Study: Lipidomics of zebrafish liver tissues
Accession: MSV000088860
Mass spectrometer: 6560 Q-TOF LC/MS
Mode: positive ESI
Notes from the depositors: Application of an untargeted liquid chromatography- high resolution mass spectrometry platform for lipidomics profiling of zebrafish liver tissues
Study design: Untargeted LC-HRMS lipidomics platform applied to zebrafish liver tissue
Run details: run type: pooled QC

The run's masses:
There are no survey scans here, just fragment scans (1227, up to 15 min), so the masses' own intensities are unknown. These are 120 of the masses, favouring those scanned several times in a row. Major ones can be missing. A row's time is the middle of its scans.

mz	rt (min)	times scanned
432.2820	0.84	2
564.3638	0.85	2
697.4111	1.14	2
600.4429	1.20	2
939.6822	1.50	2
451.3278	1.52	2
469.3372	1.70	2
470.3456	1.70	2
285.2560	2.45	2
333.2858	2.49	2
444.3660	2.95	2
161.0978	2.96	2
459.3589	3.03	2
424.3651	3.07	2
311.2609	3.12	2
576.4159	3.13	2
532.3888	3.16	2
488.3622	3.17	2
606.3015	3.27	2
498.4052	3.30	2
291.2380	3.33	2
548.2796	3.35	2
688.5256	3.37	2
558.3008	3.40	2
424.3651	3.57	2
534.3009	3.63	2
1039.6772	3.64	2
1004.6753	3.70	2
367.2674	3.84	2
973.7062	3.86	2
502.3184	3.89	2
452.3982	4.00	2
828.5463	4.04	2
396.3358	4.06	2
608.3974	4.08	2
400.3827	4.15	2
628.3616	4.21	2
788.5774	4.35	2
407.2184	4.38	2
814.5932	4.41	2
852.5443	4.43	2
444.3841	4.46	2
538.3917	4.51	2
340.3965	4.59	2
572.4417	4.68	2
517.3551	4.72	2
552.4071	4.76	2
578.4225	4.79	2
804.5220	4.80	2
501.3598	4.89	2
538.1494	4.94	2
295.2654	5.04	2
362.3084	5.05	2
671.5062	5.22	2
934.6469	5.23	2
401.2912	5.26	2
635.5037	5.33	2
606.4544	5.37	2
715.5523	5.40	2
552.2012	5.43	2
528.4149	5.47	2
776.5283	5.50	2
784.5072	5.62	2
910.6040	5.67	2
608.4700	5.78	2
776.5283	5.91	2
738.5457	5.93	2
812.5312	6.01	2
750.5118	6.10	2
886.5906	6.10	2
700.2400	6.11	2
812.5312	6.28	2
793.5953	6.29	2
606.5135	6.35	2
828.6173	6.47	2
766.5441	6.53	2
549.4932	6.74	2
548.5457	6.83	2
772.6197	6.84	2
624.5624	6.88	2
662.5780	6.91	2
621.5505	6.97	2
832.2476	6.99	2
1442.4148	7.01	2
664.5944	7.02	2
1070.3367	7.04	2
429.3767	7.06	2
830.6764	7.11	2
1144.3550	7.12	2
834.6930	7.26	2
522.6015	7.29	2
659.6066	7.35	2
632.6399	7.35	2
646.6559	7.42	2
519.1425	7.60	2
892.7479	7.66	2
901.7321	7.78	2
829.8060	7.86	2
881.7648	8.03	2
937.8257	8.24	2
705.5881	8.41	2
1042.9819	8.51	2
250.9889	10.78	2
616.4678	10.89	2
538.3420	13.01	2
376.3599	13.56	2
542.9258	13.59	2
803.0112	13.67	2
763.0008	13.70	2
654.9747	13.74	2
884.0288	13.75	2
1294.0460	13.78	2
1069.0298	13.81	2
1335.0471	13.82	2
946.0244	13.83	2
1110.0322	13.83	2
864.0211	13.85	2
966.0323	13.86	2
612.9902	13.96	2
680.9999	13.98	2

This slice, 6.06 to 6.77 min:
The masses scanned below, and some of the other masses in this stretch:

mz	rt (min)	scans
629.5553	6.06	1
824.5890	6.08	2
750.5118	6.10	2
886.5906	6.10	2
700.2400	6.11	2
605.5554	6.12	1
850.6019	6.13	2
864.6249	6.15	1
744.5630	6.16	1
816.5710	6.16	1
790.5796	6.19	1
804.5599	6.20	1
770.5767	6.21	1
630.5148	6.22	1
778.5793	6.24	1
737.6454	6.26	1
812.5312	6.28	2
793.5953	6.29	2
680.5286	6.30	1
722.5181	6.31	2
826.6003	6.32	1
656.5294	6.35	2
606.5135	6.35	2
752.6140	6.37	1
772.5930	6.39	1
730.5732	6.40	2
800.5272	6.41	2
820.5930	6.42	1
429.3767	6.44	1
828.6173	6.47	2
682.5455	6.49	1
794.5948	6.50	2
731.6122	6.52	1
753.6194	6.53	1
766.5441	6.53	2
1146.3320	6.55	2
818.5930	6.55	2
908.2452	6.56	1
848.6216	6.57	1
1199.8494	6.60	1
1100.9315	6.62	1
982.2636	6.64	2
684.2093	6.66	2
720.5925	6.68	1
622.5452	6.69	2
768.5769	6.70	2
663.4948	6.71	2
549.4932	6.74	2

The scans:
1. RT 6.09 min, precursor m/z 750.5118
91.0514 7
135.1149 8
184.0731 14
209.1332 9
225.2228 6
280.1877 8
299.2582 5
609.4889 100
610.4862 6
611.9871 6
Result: Ion formula C42H73NO8P+; adduct and structure open. Estimated probability 0.91. Class: Glycerophospholipids. A better scan would help confirm this.
Annotated peaks: 184.0731 C5H15NO4P+; 209.1332 C16H17+; 299.2582 C18H35O3+; 609.4889 C40H65O4+

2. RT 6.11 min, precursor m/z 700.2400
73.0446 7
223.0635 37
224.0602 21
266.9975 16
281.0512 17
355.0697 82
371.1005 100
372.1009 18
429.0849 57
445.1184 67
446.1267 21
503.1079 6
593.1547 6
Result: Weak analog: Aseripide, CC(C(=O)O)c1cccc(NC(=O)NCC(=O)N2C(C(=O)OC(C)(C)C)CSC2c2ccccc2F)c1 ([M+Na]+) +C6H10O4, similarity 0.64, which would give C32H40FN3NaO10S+.

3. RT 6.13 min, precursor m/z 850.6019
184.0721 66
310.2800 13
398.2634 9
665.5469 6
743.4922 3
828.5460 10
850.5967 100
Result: Likely the lipid PC 40:6;O (C48H84NO9P, [M+H]+). Estimated probability 0.82.
Annotated peaks: 184.0721 C5H15NO4P+; 398.2634 C22H38O6+•; 850.5967 C48H85NO9P+ (precursor)

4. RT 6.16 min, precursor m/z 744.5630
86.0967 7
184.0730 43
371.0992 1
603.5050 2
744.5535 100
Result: C41H79NO8P+; most likely C41H78NO8P as [M+H]+. No structure assigned. Estimated probability 0.82. Class: Glycerophospholipids.
Annotated peaks: 86.0967 C5H12N+; 184.0730 C5H15NO4P+; 744.5535 C41H79NO8P+ (precursor)

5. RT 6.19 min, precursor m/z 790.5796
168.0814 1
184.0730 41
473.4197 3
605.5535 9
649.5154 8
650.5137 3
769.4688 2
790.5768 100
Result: ether phosphatidylcholine; PC O-38:7; C46H80NO7P; [M+H]+. Only the total of carbons and double bonds is known.
Annotated peaks: 184.0730 C5H15NO4P+; 790.5768 C46H81NO7P+ (precursor)

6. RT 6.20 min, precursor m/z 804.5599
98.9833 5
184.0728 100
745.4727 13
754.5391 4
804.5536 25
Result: [M+H]+ of PC 38:7, C46H78NO8P. Estimated probability 0.92.
Annotated peaks: 98.9833 H4O4P+; 184.0728 C5H15NO4P+; 804.5536 C46H79NO8P+ (precursor)

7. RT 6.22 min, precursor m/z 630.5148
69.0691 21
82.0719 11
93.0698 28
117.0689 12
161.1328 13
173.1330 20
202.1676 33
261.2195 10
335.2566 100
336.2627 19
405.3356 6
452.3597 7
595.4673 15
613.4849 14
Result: Fragments are those of a diacylglycerol. Mass fits DG 18:3_18:3, C39H64O5, as [M+NH4]+.
Annotated peaks: 69.0691 C5H9+; 93.0698 C7H9+; 117.0689 C9H9+; 161.1328 C12H17+; 173.1330 C13H17+; 261.2195 C18H29O+; 335.2566 C21H35O3+; 405.3356 C26H45O3+; 595.4673 C39H63O4+; 613.4849 C39H65O5+

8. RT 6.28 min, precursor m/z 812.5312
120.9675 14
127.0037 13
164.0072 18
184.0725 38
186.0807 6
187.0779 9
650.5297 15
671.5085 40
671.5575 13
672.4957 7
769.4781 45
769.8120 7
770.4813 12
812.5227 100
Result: Best ion formula, uncertain: C45H76NNaO8P+. Estimated probability 0.83. Class: Glycerophospholipids.
Annotated peaks: 120.9675 C2H2O4P+; 164.0072 C2H8NNaO4P+; 769.4781 C43H71NaO8P+; 812.5227 C45H76NNaO8P+ (precursor)

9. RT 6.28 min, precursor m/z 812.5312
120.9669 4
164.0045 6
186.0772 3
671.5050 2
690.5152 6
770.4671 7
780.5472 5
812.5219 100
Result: Best ion formula, uncertain: C45H76NNaO8P+. A better scan would help confirm this.

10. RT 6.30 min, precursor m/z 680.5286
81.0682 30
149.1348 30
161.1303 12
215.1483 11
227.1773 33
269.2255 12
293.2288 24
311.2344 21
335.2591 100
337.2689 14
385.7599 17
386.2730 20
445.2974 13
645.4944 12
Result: Best ion formula, uncertain: C43H70NO5+. A better scan would help confirm this.

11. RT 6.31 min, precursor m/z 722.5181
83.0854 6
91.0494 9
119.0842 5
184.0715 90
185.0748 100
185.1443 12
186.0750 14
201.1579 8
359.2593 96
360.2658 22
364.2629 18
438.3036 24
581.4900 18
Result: Ion formula C41H73NO7P+; adduct and structure open. Estimated probability 0.98. Class: Glycerophospholipids. A better scan would help confirm this.
Annotated peaks: 83.0854 C6H11+; 359.2593 C23H35O3+

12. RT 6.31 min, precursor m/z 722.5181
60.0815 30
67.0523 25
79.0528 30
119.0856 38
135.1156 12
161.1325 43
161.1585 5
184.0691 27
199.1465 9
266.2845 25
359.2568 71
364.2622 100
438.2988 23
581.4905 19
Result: Ion formula C41H73NO7P+; adduct and structure open. Estimated probability 1.00. Class: Glycerophospholipids.
Annotated peaks: 60.0815 C3H10N+; 119.0856 C9H11+; 135.1156 C10H15+; 161.1325 C12H17+; 199.1465 C15H19+; 266.2845 C18H36N+; 359.2568 C23H35O3+; 438.2988 C21H45NO6P+

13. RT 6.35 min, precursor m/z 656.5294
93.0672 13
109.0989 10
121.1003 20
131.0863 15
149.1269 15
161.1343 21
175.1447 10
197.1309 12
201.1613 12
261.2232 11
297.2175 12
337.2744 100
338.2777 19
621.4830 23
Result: C41H70NO5+; most likely C41H66O5 as [M+NH4]+. No structure assigned. Estimated probability 0.85.
Annotated peaks: 121.1003 C9H13+; 131.0863 C10H11+; 197.1309 C15H17+; 337.2744 C21H37O3+; 621.4830 C41H65O4+

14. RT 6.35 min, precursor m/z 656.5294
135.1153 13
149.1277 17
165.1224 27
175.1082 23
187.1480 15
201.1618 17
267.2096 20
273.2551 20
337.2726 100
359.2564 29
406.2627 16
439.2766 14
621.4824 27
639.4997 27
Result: Lipid: DG 18:2_20:5 (C41H66O5, [M+NH4]+).
Annotated peaks: 187.1480 C14H19+; 267.2096 C20H27+; 337.2726 C21H37O3+; 359.2564 C23H35O3+; 639.4997 C41H67O5+

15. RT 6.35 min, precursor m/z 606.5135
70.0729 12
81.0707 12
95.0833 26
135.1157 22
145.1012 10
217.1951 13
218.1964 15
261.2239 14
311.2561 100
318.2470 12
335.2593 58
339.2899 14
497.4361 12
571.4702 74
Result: Lipid: DG 16:1_18:3 (C37H64O5, [M+NH4]+).
Annotated peaks: 81.0707 C6H9+; 135.1157 C10H15+; 145.1012 C11H13+; 217.1951 C16H25+; 311.2561 C19H35O3+; 335.2593 C21H35O3+; 339.2899 C21H39O3+; 497.4361 C34H57O2+; 571.4702 C37H63O4+

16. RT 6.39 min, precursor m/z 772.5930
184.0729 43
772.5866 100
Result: Ion formula C43H83NO8P+; adduct and structure open. Estimated probability 1.00. Class: Glycerophospholipids.
Annotated peaks: 184.0729 C5H15NO4P+; 772.5866 C43H83NO8P+ (precursor)

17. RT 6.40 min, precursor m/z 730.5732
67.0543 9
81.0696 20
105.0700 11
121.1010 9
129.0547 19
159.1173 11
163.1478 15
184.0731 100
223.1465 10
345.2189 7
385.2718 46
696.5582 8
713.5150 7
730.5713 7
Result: By mass alone: 163.1478 C12H19+, 159.1173 C12H15+, 121.1010 C9H13+, 105.0700 C8H9+, 81.0696 C6H9+, 67.0543 C5H7+.

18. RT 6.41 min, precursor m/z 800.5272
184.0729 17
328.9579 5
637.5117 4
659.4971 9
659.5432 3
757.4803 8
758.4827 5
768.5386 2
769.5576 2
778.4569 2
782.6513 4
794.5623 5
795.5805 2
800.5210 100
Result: [M+H]+ of PC 38:9, C46H74NO8P (rule-based lipid annotation).
Annotated peaks: 184.0729 C5H15NO4P+; 659.5432 C45H71O3+; 757.4803 C44H70O8P+; 758.4827 C44H71O8P+•; 800.5210 C46H75NO8P+ (precursor)

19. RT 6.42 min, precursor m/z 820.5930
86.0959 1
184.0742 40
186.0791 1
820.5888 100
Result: Ion formula C47H83NO8P+; adduct and structure open. Estimated probability 0.99. Class: Glycerophospholipids.
Annotated peaks: 184.0742 C5H15NO4P+; 820.5888 C47H83NO8P+ (precursor)

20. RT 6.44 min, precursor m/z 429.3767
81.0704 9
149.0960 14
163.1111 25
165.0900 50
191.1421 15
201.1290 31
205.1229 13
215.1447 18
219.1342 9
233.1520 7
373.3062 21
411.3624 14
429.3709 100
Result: Ion formula C29H49O2+; adduct and structure open. Estimated probability 0.91.
Annotated peaks: 81.0704 C6H9+; 149.0960 C10H13O+; 163.1111 C11H15O+; 165.0900 C10H13O2+; 191.1421 C13H19O+; 205.1229 C13H17O2+; 233.1520 C15H21O2+; 411.3624 C29H47O+; 429.3709 C29H49O2+ (precursor)

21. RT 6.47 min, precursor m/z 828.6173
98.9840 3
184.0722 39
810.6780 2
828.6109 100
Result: C46H87NO9P+; most likely C46H86NO9P as [M+H]+. No structure assigned. Estimated probability 0.82.
Annotated peaks: 98.9840 H4O4P+; 184.0722 C5H15NO4P+; 828.6109 C46H87NO9P+ (precursor)

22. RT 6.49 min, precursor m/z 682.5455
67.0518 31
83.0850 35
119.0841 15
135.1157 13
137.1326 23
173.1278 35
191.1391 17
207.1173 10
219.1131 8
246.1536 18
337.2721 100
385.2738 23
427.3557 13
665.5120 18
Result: C43H72NO5+; most likely C43H68O5 as [M+NH4]+. No structure assigned. Estimated probability 0.97. Class: Glycerolipids.
Annotated peaks: 83.0850 C6H11+; 135.1157 C10H15+; 137.1326 C10H17+; 207.1173 C16H15+; 337.2721 C21H37O3+; 385.2738 C25H37O3+; 427.3557 C29H47O2+; 665.5120 C43H69O5+

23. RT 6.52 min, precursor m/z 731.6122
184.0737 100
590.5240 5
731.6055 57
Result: Ion formula C41H84N2O6P+; adduct and structure open. Estimated probability 1.00. Class: Sphingolipids.
Annotated peaks: 184.0737 C5H15NO4P+; 590.5240 C34H73NO4P+; 731.6055 C41H84N2O6P+ (precursor)

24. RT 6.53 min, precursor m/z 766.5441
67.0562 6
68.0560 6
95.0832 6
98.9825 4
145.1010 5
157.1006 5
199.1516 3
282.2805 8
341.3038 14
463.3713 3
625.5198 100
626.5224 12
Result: PE 38:5, C43H76NO8P, [M+H]+; phosphatidylethanolamine by its class-specific fragments.
Annotated peaks: 145.1010 C11H13+; 157.1006 C12H13+; 282.2805 C18H36NO+; 341.3038 C21H41O3+; 625.5198 C41H69O4+

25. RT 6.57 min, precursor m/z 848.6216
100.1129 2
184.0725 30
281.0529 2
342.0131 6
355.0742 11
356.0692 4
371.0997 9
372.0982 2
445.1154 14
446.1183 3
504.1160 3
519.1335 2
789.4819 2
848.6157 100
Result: Ion formula C49H87NO8P+; adduct and structure open.

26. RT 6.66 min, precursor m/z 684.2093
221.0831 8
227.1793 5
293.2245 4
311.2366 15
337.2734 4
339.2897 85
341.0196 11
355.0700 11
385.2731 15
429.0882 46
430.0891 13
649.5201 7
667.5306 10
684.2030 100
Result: Reads as siloxane background ion. A better scan would help confirm this. Estimated probability 0.93.

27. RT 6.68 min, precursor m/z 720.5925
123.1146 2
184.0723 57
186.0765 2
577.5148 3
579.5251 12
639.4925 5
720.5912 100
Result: [M+H]+ of PC O-32:0, C40H82NO7P (rule-based lipid annotation).
Annotated peaks: 184.0723 C5H15NO4P+; 577.5148 C37H69O4+; 720.5912 C40H83NO7P+ (precursor)

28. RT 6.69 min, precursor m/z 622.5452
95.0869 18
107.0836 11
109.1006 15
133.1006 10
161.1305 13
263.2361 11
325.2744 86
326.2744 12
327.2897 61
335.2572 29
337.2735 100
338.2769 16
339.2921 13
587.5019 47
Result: diacylglycerol; DG 35:3; C38H68O5; [M+NH4]+.
Annotated peaks: 109.1006 C8H13+; 133.1006 C10H13+; 263.2361 C18H31O+; 325.2744 C20H37O3+; 327.2897 C20H39O3+; 335.2572 C21H35O3+; 337.2735 C21H37O3+; 339.2921 C24H37N+•; 587.5019 C38H67O4+

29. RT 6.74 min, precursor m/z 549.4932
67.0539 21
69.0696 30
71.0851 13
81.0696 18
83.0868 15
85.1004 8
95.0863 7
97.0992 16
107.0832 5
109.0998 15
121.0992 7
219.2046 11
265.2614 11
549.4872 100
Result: Best ion formula, uncertain: C35H65O4+. Estimated probability 0.81.
Annotated peaks: 67.0539 C5H7+; 69.0696 C5H9+; 71.0851 C5H11+; 81.0696 C6H9+; 85.1004 C6H13+; 95.0863 C7H11+; 549.4872 C35H65O4+ (precursor)

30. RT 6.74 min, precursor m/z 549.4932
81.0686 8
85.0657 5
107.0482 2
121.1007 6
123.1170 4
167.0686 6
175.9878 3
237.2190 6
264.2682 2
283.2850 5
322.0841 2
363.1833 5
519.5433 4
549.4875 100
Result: Ion formula C35H65O4+; adduct and structure open. A better scan would help confirm this.

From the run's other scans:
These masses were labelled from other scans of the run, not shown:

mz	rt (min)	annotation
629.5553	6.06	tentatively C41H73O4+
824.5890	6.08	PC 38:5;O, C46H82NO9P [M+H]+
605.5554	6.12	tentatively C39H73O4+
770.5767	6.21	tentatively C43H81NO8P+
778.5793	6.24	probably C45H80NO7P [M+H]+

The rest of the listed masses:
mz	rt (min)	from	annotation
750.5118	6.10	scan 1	probably C42H73NO8P+
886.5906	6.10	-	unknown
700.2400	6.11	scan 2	unknown
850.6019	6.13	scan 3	likely PC 40:6;O, C48H84NO9P [M+H]+
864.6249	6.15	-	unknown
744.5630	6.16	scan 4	probably C41H78NO8P [M+H]+
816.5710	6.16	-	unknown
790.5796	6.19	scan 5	PC O-38:7, C46H80NO7P [M+H]+
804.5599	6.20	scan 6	PC 38:7, C46H78NO8P [M+H]+
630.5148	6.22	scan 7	DG 18:3_18:3, C39H64O5 [M+NH4]+
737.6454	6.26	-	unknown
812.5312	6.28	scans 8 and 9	tentatively C45H76NNaO8P+
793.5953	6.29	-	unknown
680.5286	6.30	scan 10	tentatively C43H70NO5+
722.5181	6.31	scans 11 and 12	probably C41H73NO7P+
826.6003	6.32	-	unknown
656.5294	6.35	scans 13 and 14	DG 18:2_20:5, C41H66O5 [M+NH4]+
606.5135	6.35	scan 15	DG 16:1_18:3, C37H64O5 [M+NH4]+
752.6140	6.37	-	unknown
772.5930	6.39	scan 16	C43H83NO8P+
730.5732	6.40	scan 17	unknown
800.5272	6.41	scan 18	PC 38:9, C46H74NO8P [M+H]+
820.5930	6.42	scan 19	C47H83NO8P+
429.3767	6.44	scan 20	C29H49O2+
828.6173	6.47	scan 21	probably C46H86NO9P [M+H]+
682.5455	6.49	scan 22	probably C43H68O5 [M+NH4]+
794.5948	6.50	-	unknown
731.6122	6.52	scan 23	C41H84N2O6P+
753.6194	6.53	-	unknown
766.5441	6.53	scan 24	PE 38:5, C43H76NO8P [M+H]+
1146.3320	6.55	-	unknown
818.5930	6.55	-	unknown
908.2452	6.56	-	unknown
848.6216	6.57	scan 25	probably C49H87NO8P+
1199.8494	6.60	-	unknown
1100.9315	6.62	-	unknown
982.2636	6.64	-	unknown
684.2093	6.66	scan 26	probably a siloxane background ion
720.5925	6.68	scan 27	PC O-32:0, C40H82NO7P [M+H]+
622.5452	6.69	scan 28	DG 35:3, C38H68O5 [M+NH4]+
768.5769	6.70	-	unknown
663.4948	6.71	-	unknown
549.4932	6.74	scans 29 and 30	tentatively C35H65O4+